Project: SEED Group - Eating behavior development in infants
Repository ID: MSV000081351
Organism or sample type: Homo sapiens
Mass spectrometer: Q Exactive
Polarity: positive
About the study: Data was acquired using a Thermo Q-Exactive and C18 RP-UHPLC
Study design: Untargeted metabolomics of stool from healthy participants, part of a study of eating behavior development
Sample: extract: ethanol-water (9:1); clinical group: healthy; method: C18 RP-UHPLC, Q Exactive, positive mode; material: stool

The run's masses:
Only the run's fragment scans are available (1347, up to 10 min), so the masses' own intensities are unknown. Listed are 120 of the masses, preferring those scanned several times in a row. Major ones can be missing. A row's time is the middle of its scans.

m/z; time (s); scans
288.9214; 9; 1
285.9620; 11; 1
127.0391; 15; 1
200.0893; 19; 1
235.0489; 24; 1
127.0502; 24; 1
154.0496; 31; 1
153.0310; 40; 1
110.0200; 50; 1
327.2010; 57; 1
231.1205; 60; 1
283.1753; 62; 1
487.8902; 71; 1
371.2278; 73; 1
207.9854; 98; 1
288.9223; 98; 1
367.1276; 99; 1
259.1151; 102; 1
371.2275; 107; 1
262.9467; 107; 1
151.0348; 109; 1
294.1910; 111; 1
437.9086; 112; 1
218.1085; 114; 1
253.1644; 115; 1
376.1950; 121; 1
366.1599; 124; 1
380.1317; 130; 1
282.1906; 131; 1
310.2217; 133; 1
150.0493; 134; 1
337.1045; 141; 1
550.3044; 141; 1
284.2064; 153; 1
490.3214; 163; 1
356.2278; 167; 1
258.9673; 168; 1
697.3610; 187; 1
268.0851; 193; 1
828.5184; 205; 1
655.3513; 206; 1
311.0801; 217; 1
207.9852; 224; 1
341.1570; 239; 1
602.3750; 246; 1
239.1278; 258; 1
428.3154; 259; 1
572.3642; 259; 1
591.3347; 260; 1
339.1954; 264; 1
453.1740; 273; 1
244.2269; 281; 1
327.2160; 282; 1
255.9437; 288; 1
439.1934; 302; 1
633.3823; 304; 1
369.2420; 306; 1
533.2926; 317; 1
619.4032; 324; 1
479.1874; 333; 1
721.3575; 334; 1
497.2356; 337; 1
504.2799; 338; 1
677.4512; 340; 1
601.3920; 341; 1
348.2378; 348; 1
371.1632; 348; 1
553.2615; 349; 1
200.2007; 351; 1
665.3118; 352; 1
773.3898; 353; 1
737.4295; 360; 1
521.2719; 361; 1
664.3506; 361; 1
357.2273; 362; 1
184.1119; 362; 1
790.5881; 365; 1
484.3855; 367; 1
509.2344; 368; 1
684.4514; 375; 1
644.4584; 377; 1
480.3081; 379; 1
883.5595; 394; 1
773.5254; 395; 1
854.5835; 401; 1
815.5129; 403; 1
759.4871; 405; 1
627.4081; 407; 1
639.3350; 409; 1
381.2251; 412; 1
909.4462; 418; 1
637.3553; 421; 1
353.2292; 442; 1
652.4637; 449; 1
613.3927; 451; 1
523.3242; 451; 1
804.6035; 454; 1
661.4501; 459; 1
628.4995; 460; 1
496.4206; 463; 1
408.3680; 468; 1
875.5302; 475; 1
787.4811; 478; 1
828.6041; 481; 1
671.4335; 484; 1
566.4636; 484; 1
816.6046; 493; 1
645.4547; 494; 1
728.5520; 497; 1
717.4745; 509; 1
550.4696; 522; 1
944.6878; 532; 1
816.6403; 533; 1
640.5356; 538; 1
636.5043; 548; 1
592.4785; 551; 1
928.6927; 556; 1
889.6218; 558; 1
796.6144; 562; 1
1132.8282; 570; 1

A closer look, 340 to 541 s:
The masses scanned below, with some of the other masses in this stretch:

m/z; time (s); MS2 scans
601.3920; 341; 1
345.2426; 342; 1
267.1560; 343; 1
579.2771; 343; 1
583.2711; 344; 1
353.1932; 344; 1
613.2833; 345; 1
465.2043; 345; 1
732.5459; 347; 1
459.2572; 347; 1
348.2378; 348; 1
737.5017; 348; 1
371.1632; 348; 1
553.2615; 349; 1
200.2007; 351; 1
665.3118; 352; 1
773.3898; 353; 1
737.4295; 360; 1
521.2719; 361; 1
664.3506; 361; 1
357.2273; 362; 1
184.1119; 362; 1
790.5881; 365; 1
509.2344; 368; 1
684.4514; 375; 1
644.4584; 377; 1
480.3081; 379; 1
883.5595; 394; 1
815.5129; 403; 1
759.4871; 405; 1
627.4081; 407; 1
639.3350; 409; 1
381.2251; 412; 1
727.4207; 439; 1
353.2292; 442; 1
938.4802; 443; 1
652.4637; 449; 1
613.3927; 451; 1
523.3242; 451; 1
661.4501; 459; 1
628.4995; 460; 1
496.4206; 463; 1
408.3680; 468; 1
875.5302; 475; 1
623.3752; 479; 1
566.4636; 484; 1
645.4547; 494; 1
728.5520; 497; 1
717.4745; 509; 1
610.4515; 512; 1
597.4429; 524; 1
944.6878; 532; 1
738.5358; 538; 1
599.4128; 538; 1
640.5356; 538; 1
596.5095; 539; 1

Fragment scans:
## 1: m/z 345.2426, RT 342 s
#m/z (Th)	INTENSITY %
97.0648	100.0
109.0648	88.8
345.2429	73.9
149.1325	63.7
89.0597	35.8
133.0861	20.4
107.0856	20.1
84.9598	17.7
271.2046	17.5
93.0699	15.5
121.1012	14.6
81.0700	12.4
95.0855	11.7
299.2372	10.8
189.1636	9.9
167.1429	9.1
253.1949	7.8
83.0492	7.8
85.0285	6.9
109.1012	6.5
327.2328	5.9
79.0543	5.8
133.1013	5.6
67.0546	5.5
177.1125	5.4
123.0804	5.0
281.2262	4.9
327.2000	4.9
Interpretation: Tentatively 3-oxo-23,24-bisnor-4-cholenoate, CC(C(=O)O)C1CCC2C3CCC4=CC(=O)CCC4(C)C3CCC12C or a related isomer (C22H32O3, [M+H]+). Confidence 0.51.
Assigned peaks: 345.2429 C22H33O3+ (precursor) | 327.2328 C22H31O2+ | 299.2372 C21H31O+ | 281.2262 C21H29+ | 271.2046 C19H27O+ | 253.1949 C19H25+ | 189.1636 C14H21+ | 167.1429 C11H19O+ | 149.1325 C11H17+ | 123.0804 C8H11O+ | 121.1012 C9H13+ | 109.1012 C8H13+ | 109.0648 C7H9O+ | 107.0856 C8H11+ | 97.0648 C6H9O+ | 95.0855 C7H11+ | 93.0699 C7H9+ | 85.0285 C4H5O2+ | 83.0492 C5H7O+ | 81.0700 C6H9+ | 79.0543 C6H7+ | 67.0546 C5H7+
Chance of each structure for C22H32O3 [M+H]+: 3-oxo-23,24-bisnor-4-cholenoate, CC(C(=O)O)C1CCC2C3CCC4=CC(=O)CCC4(C)C3CCC12C 39% | Testosterone propionate, CCC(=O)OC1CCC2C3CC=C4CC(=O)CCC4(C)C3CCC12C 7% | CC(O)(C=O)C1CCC2C3CCC4=CC(=O)CCC4(C)C3CCC21C 4% | CC12CCC(=O)C=C1CCC1C2CCC2(C)C1CCC2(C)CC(=O)O 4% | not listed 46%

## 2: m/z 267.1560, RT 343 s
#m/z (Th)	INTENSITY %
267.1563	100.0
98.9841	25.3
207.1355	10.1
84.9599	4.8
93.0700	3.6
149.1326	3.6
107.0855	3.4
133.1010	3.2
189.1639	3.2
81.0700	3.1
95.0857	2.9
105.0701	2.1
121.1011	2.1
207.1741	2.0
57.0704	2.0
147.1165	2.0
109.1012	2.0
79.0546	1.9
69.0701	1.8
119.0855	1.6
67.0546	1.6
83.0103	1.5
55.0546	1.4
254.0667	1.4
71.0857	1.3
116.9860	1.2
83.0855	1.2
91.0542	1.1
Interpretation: Ion formula probably C13H24NaO4+. Confidence 0.59.
Assigned peaks: 267.1563 C13H24NaO4+ (precursor) | 207.1355 C11H20NaO2+ | 149.1326 C11H17+ | 147.1165 C11H15+ | 121.1011 C9H13+ | 119.0855 C9H11+ | 109.1012 C8H13+ | 107.0855 C8H11+ | 105.0701 C8H9+ | 95.0857 C7H11+ | 93.0700 C7H9+ | 91.0542 C7H7+ | 83.0855 C6H11+ | 83.0103 C2H4NaO2+ | 81.0700 C6H9+ | 79.0546 C6H7+ | 71.0857 C5H11+ | 69.0701 C5H9+ | 67.0546 C5H7+ | 57.0704 C4H9+ | 55.0546 C4H7+

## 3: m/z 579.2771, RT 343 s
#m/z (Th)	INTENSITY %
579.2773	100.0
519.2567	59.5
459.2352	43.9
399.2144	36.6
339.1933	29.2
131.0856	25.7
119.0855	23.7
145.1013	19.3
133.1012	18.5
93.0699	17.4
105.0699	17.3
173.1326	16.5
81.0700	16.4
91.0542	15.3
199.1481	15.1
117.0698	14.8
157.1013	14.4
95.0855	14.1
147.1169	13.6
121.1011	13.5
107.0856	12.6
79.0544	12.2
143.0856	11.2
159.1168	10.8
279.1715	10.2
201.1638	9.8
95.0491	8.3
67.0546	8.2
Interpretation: Ion formula probably C28H44NaO11+. Confidence 0.59.
Assigned peaks: 579.2773 C28H44NaO11+ (precursor) | 519.2567 C26H40NaO9+ | 459.2352 C24H36NaO7+ | 399.2144 C22H32NaO5+ | 339.1933 C20H28NaO3+ | 279.1715 C18H24NaO+ | 201.1638 C15H21+ | 199.1481 C15H19+ | 173.1326 C13H17+ | 159.1168 C12H15+ | 157.1013 C12H13+ | 147.1169 C11H15+ | 145.1013 C11H13+ | 143.0856 C11H11+ | 131.0856 C10H11+ | 121.1011 C9H13+ | 119.0855 C9H11+ | 117.0698 C9H9+ | 107.0856 C8H11+ | 105.0699 C8H9+ | 95.0855 C7H11+ | 95.0491 C6H7O+ | 93.0699 C7H9+ | 91.0542 C7H7+ | 81.0700 C6H9+ | 79.0544 C6H7+ | 67.0546 C5H7+

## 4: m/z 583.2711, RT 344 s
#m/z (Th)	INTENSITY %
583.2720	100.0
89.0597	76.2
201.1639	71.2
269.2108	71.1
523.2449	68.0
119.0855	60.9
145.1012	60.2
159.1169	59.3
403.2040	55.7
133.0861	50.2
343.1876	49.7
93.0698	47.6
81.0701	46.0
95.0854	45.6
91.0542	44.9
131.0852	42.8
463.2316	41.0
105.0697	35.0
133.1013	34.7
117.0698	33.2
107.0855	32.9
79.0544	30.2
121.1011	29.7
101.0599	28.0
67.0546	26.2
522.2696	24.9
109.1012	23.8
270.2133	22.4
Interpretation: Ion C27H44NaO12+, likely [M+Na]+ of C27H44O12; structure open. This ion alone may not settle the call. Confidence 0.72.
Assigned peaks: 583.2720 C27H44NaO12+ (precursor) | 522.2696 C24H42O12+• | 343.1876 C19H28NaO4+ | 269.2108 C16H29O3+ | 201.1639 C15H21+ | 159.1169 C12H15+ | 145.1012 C11H13+ | 131.0852 C10H11+ | 121.1011 C9H13+ | 119.0855 C9H11+ | 117.0698 C9H9+ | 109.1012 C8H13+ | 107.0855 C8H11+ | 105.0697 C8H9+ | 101.0599 C5H9O2+ | 95.0854 C7H11+ | 93.0698 C7H9+ | 91.0542 C7H7+ | 89.0597 C4H9O2+ | 81.0701 C6H9+ | 79.0544 C6H7+ | 67.0546 C5H7+

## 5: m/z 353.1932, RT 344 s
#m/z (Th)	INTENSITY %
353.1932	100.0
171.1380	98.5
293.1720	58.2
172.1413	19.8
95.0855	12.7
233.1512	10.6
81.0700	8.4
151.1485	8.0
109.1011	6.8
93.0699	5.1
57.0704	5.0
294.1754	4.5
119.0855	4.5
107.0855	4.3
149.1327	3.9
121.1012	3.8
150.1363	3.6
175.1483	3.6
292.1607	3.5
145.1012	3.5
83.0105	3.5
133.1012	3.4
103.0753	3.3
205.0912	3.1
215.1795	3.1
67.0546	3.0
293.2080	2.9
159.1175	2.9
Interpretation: Ion C17H30NaO6+, likely [M+Na]+ of C17H30O6; structure open. A better scan would help confirm this. Confidence 0.92.
Assigned peaks: 353.1932 C17H30NaO6+ (precursor) | 293.1720 C15H26NaO4+ | 233.1512 C13H22NaO2+ | 171.1380 C10H19O2+ | 151.1485 C11H19+ | 119.0855 C9H11+ | 109.1011 C8H13+ | 107.0855 C8H11+ | 95.0855 C7H11+ | 93.0699 C7H9+ | 81.0700 C6H9+ | 57.0704 C4H9+

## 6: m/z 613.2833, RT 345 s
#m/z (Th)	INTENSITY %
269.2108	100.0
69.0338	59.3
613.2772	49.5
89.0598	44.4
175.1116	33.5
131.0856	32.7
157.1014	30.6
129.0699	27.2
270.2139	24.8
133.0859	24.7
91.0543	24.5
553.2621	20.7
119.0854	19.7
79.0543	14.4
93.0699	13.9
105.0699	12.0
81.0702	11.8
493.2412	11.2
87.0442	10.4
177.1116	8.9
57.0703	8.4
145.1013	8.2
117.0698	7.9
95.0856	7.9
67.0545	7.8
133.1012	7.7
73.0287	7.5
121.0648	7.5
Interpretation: Ion formula probably C28H46NaO13+. This ion alone may not settle the call. Confidence 0.79.
Assigned peaks: 613.2772 C28H46NaO13+ (precursor) | 553.2621 C26H42NaO11+ | 269.2108 C16H29O3+ | 177.1116 C8H17O4+ | 175.1116 C12H15O+ | 157.1014 C12H13+ | 145.1013 C11H13+ | 131.0856 C10H11+ | 129.0699 C10H9+ | 121.0648 C8H9O+ | 119.0854 C9H11+ | 117.0698 C9H9+ | 105.0699 C8H9+ | 95.0856 C7H11+ | 93.0699 C7H9+ | 91.0543 C7H7+ | 89.0598 C4H9O2+ | 87.0442 C4H7O2+ | 81.0702 C6H9+ | 79.0543 C6H7+ | 73.0287 C3H5O2+ | 69.0338 C4H5O+ | 67.0545 C5H7+ | 57.0703 C4H9+

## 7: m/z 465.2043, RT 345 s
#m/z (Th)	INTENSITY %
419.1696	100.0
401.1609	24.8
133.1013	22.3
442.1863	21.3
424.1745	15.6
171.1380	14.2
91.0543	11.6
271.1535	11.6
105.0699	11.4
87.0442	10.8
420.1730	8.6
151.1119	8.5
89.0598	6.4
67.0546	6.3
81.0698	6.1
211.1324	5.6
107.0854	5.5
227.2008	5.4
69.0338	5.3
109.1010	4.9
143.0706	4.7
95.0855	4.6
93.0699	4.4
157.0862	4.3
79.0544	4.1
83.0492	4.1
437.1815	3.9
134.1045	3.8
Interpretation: Low-mass fragments fit 171.1380 C10H19O2+, 151.1119 C10H15O+, 107.0854 C8H11+, 105.0699 C8H9+, 91.0543 C7H7+, 89.0598 C4H9O2+, 87.0442 C4H7O2+, 81.0698 C6H9+, 69.0338 C4H5O+, 67.0546 C5H7+.

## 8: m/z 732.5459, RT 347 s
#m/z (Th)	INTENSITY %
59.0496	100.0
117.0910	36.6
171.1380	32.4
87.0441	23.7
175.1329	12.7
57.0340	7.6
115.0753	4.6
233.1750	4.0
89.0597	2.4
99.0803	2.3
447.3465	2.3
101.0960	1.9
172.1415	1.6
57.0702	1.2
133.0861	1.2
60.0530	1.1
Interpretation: C36H74O13, seen as [M+NH4]+; assigned to PPG (12), CC(O)COC(C)COC(C)COC(C)COC(C)COC(C)COC(C)COC(C)COC(C)COC(C)COC(C)COC(C)CO. Confidence 0.92. Class: Organooxygen compounds.
Assigned peaks: 175.1329 C9H19O3+ | 171.1380 C10H19O2+ | 117.0910 C6H13O2+ | 115.0753 C6H11O2+ | 87.0441 C4H7O2+ | 59.0496 C3H7O+ | 57.0340 C3H5O+
Chance of each structure for C36H74O13 [M+NH4]+: PPG (12), CC(O)COC(C)COC(C)COC(C)COC(C)COC(C)COC(C)COC(C)COC(C)COC(C)COC(C)COC(C)CO 92% | not listed 8%

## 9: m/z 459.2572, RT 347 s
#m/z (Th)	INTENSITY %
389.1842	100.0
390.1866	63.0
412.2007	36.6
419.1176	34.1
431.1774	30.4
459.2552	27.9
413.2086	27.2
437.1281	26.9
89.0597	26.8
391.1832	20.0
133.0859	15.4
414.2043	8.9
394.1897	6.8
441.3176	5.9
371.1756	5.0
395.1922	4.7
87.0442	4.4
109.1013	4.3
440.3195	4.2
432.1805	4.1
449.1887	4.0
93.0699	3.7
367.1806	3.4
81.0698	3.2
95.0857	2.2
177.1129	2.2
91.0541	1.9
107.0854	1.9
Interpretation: Ion formula probably C21H40NaO9+. This ion alone may not settle the call. Much of the strong signal is not assigned to this ion.

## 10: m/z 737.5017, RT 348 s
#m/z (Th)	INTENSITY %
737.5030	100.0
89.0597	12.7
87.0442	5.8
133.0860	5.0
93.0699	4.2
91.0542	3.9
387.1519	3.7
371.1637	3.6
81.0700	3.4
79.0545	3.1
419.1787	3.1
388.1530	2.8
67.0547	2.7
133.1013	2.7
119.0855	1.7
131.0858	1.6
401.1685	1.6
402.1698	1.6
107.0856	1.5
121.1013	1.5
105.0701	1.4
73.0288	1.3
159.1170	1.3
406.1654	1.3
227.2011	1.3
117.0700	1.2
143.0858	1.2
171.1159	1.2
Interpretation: Comes out with scan 8, and together they fit one molecule, C36H74O13, as [M+NH4]+ there and [M+Na]+ here. Likely PPG (12), CC(O)COC(C)COC(C)COC(C)COC(C)COC(C)COC(C)COC(C)COC(C)COC(C)COC(C)COC(C)CO (C36H74O13, [M+Na]+). Confidence 0.77. Class: Organooxygen compounds. This ion alone may not settle the call.
Assigned peaks: 737.5030 C36H74NaO13+ (precursor) | 227.2011 C14H27O2+ | 171.1159 C13H15+ | 159.1170 C12H15+ | 143.0858 C11H11+ | 131.0858 C10H11+ | 121.1013 C9H13+ | 119.0855 C9H11+ | 117.0700 C9H9+ | 107.0856 C8H11+ | 105.0701 C8H9+ | 93.0699 C7H9+ | 91.0542 C7H7+ | 89.0597 C4H9O2+ (*COC(C)CO) | 87.0442 C4H7O2+ | 81.0700 C6H9+ | 79.0545 C6H7+ | 73.0288 C3H5O2+ | 67.0547 C5H7+

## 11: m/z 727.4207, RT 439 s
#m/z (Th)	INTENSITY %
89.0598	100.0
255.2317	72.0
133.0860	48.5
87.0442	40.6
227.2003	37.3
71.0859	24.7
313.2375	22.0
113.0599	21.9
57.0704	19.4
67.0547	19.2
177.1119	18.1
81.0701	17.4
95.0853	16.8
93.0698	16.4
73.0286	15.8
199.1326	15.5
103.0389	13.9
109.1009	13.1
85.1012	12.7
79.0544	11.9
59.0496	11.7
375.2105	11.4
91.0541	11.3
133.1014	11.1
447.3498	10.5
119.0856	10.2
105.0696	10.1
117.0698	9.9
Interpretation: Low-mass fragments fit 119.0856 C9H11+, 117.0698 C9H9+, 113.0599 C6H9O2+, 109.1009 C8H13+, 105.0696 C8H9+, 103.0389 C4H7O3+, 95.0853 C7H11+, 93.0698 C7H9+, 91.0541 C7H7+, 89.0598 C4H9O2+, 87.0442 C4H7O2+, 85.1012 C6H13+, 81.0701 C6H9+, 79.0544 C6H7+, 73.0286 C3H5O2+, 71.0859 C5H11+, 67.0547 C5H7+, 59.0496 C3H7O+, 57.0704 C4H9+.

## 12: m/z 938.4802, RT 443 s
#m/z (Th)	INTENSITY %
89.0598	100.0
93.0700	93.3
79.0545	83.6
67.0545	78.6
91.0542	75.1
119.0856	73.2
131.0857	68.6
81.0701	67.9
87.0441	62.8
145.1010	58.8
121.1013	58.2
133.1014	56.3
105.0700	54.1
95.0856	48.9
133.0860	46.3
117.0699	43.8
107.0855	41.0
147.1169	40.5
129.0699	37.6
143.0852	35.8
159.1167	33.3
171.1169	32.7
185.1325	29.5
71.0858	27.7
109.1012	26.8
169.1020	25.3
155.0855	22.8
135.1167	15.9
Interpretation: Low-mass fragments fit 171.1169 C13H15+, 169.1020 C13H13+, 159.1167 C12H15+, 155.0855 C12H11+, 147.1169 C11H15+, 145.1010 C11H13+, 143.0852 C11H11+, 135.1167 C10H15+, 131.0857 C10H11+, 129.0699 C10H9+, 121.1013 C9H13+, 119.0856 C9H11+, 117.0699 C9H9+, 109.1012 C8H13+, 107.0855 C8H11+, 105.0700 C8H9+, 95.0856 C7H11+, 93.0700 C7H9+, 91.0542 C7H7+, 89.0598 C4H9O2+, 87.0441 C4H7O2+, 81.0701 C6H9+, 79.0545 C6H7+, 71.0858 C5H11+, 67.0545 C5H7+.

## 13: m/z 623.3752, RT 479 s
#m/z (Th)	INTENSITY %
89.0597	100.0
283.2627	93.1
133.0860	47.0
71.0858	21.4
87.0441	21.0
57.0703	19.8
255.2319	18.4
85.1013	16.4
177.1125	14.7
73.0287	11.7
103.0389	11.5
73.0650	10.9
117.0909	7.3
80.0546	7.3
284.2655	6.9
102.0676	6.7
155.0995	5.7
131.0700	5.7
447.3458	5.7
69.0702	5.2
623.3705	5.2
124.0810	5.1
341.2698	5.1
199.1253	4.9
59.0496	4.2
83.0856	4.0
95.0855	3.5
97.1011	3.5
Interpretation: Tentative formulas, best first: C29H55N2O12+ 0.24. Low-mass fragments fit 117.0909 C6H13O2+, 103.0389 C4H7O3+, 89.0597 C4H9O2+, 87.0441 C4H7O2+, 85.1013 C6H13+, 73.0650 C4H9O+, 73.0287 C3H5O2+, 71.0858 C5H11+, 69.0702 C5H9+, 57.0703 C4H9+.

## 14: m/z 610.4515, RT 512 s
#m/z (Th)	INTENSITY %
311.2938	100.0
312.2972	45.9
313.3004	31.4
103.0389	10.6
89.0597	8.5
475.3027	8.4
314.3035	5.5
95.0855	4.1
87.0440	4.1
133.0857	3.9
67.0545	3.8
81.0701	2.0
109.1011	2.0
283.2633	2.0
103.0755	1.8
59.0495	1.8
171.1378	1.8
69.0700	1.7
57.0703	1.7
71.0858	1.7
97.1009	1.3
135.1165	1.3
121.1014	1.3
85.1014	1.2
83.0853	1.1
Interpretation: Low-mass fragments fit 103.0389 C4H7O3+, 89.0597 C4H9O2+.

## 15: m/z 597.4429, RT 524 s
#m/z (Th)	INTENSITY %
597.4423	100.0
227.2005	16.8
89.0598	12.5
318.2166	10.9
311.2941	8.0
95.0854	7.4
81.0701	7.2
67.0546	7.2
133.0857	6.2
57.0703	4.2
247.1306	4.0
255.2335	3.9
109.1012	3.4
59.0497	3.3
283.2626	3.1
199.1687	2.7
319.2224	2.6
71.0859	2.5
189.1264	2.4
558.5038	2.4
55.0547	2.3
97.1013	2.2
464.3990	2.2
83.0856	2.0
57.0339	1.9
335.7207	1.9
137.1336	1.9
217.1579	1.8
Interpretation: Low-mass fragments fit 109.1012 C8H13+, 97.1013 C7H13+, 95.0854 C7H11+, 89.0598 C4H9O2+, 83.0856 C6H11+, 81.0701 C6H9+, 71.0859 C5H11+, 67.0546 C5H7+, 59.0497 C3H7O+, 57.0703 C4H9+, 57.0339 C3H5O+, 55.0547 C4H7+.

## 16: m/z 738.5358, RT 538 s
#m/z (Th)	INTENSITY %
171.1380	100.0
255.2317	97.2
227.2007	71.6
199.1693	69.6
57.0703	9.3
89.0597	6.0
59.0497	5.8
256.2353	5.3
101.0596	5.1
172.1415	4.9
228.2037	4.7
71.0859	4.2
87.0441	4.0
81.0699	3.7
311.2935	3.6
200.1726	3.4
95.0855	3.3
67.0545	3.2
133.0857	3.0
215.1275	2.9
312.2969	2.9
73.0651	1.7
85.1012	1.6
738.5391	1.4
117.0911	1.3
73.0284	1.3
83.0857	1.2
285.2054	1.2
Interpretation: Ion formula probably C38H76NO12+. Confidence 0.51.
Assigned peaks: 738.5391 C38H76NO12+ (precursor) | 255.2317 C16H31O2+ | 227.2007 C14H27O2+ | 199.1693 C12H23O2+ | 171.1380 C10H19O2+ | 101.0596 C5H9O2+ | 89.0597 C4H9O2+ | 71.0859 C5H11+ | 59.0497 C3H7O+ | 57.0703 C4H9+

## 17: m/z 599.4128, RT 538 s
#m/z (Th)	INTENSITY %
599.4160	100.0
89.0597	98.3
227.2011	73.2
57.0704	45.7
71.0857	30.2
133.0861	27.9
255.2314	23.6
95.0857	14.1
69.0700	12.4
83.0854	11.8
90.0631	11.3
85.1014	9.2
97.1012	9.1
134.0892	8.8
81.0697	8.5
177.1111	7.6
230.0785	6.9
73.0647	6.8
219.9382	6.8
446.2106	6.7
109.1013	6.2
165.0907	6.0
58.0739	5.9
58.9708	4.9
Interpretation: Tentatively Nonoxynol-9, CCCCCCCCCc1ccc(OCCOCCOCCOCCOCCOCCOCCOCCOCCO)cc1 (C33H60O10, [M+H-H2O]+). A better scan would help confirm this. Confidence 0.52.
Assigned peaks: 599.4160 C33H59O9+ (precursor) | 255.2314 C16H31O2+ | 227.2011 C14H27O2+ | 165.0907 C10H13O2+ | 109.1013 C8H13+ | 97.1012 C7H13+ | 95.0857 C7H11+ | 85.1014 C6H13+ | 83.0854 C6H11+ | 81.0697 C6H9+ | 73.0647 C4H9O+ | 71.0857 C5H11+ | 69.0700 C5H9+ | 57.0704 C4H9+
Chance of each structure for C33H60O10 [M+H-H2O]+: Nonoxynol-9, CCCCCCCCCc1ccc(OCCOCCOCCOCCOCCOCCOCCOCCOCCO)cc1 52% | not listed 48%

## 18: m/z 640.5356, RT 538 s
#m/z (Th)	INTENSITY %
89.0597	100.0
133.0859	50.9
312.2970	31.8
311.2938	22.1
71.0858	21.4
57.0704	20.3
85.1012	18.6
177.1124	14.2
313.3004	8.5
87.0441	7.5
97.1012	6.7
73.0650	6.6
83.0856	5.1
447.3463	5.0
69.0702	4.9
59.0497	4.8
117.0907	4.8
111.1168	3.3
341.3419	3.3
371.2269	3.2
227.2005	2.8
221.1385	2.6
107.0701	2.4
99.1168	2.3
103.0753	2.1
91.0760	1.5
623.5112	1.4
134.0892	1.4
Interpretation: Tentatively CCCCCCCCCCCCCCCCCCOCCOCCOCCOCCOCCOCCOCCOCCO or a related isomer (C34H70O9, [M+NH4]+). Confidence 0.53. Class: Organooxygen compounds.
Assigned peaks: 311.2938 C20H39O2+ | 117.0907 C6H13O2+ | 97.1012 C7H13+ | 87.0441 C4H7O2+ | 85.1012 C6H13+ | 83.0856 C6H11+ | 73.0650 C4H9O+ | 71.0858 C5H11+ | 69.0702 C5H9+ | 59.0497 C3H7O+ | 57.0704 C4H9+

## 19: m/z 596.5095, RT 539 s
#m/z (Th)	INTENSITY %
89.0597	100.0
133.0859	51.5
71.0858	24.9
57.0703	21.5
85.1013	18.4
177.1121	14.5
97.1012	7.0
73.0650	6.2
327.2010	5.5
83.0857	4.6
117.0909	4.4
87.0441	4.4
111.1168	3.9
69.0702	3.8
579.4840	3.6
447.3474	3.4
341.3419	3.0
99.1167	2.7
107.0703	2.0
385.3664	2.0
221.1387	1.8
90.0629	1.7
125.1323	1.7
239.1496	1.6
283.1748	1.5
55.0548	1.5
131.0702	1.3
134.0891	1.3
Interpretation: Tentatively CCCCCCCCCCCCCCCCCCOCCOCCOCCOCCOCCOCCOCCO or a related isomer (C32H66O8, [M+NH4]+). Confidence 0.51.
Assigned peaks: 327.2010 C14H31O8+ | 117.0909 C6H13O2+ | 97.1012 C7H13+ | 87.0441 C4H7O2+ | 85.1013 C6H13+ | 83.0857 C6H11+ | 73.0650 C4H9O+ | 71.0858 C5H11+ | 57.0703 C4H9+

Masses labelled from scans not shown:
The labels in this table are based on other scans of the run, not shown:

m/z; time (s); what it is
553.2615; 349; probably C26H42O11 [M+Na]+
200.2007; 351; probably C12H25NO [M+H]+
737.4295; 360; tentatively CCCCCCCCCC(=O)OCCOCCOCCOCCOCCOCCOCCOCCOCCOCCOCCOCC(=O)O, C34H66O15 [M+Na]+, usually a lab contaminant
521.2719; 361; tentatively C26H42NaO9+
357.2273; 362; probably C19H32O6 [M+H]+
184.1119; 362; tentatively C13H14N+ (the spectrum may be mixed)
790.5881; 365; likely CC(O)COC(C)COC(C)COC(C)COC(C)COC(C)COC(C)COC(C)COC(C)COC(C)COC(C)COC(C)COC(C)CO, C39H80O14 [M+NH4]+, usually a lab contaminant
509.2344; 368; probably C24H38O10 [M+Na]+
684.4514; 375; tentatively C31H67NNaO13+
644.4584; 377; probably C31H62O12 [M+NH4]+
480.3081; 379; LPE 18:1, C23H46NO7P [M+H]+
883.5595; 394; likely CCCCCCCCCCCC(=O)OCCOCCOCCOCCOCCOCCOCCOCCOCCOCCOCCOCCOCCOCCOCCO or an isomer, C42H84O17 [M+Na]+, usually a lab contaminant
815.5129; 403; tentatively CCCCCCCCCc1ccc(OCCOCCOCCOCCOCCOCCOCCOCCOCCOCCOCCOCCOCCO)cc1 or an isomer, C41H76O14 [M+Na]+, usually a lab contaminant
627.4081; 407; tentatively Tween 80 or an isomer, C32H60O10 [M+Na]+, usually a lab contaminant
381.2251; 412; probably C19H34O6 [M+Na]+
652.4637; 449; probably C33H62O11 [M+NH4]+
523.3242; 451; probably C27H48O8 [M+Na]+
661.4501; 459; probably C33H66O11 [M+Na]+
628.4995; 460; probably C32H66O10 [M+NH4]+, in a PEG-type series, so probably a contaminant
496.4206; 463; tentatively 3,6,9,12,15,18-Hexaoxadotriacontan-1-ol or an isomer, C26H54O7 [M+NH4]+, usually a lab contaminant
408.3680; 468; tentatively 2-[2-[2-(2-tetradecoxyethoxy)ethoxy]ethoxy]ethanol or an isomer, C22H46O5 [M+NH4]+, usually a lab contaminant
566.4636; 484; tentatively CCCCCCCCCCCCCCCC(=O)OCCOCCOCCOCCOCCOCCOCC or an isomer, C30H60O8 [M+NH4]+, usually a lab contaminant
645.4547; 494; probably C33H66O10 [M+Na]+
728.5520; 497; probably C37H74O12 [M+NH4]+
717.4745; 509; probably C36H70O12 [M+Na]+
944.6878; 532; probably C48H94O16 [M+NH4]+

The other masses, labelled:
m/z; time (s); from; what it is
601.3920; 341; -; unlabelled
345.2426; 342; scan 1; tentatively 3-oxo-23,24-bisnor-4-cholenoate or an isomer, C22H32O3 [M+H]+
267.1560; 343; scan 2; tentatively C13H24NaO4+
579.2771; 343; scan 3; tentatively C28H44NaO11+
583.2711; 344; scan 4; probably C27H44O12 [M+Na]+
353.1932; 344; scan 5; probably C17H30O6 [M+Na]+
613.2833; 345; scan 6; tentatively C28H46NaO13+
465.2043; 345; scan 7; unlabelled
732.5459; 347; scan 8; PPG (12), C36H74O13 [M+NH4]+, usually a lab contaminant
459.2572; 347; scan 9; tentatively C21H40NaO9+ (the spectrum may be mixed)
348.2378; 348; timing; probably [M+NH4]+ of the molecule that gives 353.1932 (C17H30O6)
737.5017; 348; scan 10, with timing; probably [M+Na]+ of the molecule that gives 732.5459 (PPG (12)), usually a lab contaminant
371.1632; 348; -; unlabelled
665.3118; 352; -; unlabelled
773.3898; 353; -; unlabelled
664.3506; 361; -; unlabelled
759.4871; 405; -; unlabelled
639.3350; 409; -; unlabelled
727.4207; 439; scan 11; unlabelled
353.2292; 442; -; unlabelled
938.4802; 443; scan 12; unlabelled
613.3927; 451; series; likely an ethoxylated polymer, one of a series 44.026 Da apart in neutral mass
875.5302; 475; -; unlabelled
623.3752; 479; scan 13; unlabelled
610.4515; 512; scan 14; unlabelled
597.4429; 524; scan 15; unlabelled
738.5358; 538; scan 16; tentatively C38H76NO12+
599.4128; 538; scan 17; tentatively Nonoxynol-9, C33H60O10 [M+H-H2O]+, usually a lab contaminant
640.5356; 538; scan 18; tentatively CCCCCCCCCCCCCCCCCCOCCOCCOCCOCCOCCOCCOCCOCCO or an isomer, C34H70O9 [M+NH4]+, usually a lab contaminant
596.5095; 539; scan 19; tentatively CCCCCCCCCCCCCCCCCCOCCOCCOCCOCCOCCOCCOCCO or an isomer, C32H66O8 [M+NH4]+, usually a lab contaminant

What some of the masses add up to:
- At 344 s, 2 masses probably come from one molecule, C17H30O6: 353.1932 [M+Na]+ and 348.2378 [M+NH4]+.
- At 347 s, 2 masses probably come from one molecule, PPG (12) (C36H74O13), usually a lab contaminant: 732.5459 [M+NH4]+ and 737.5017 [M+Na]+.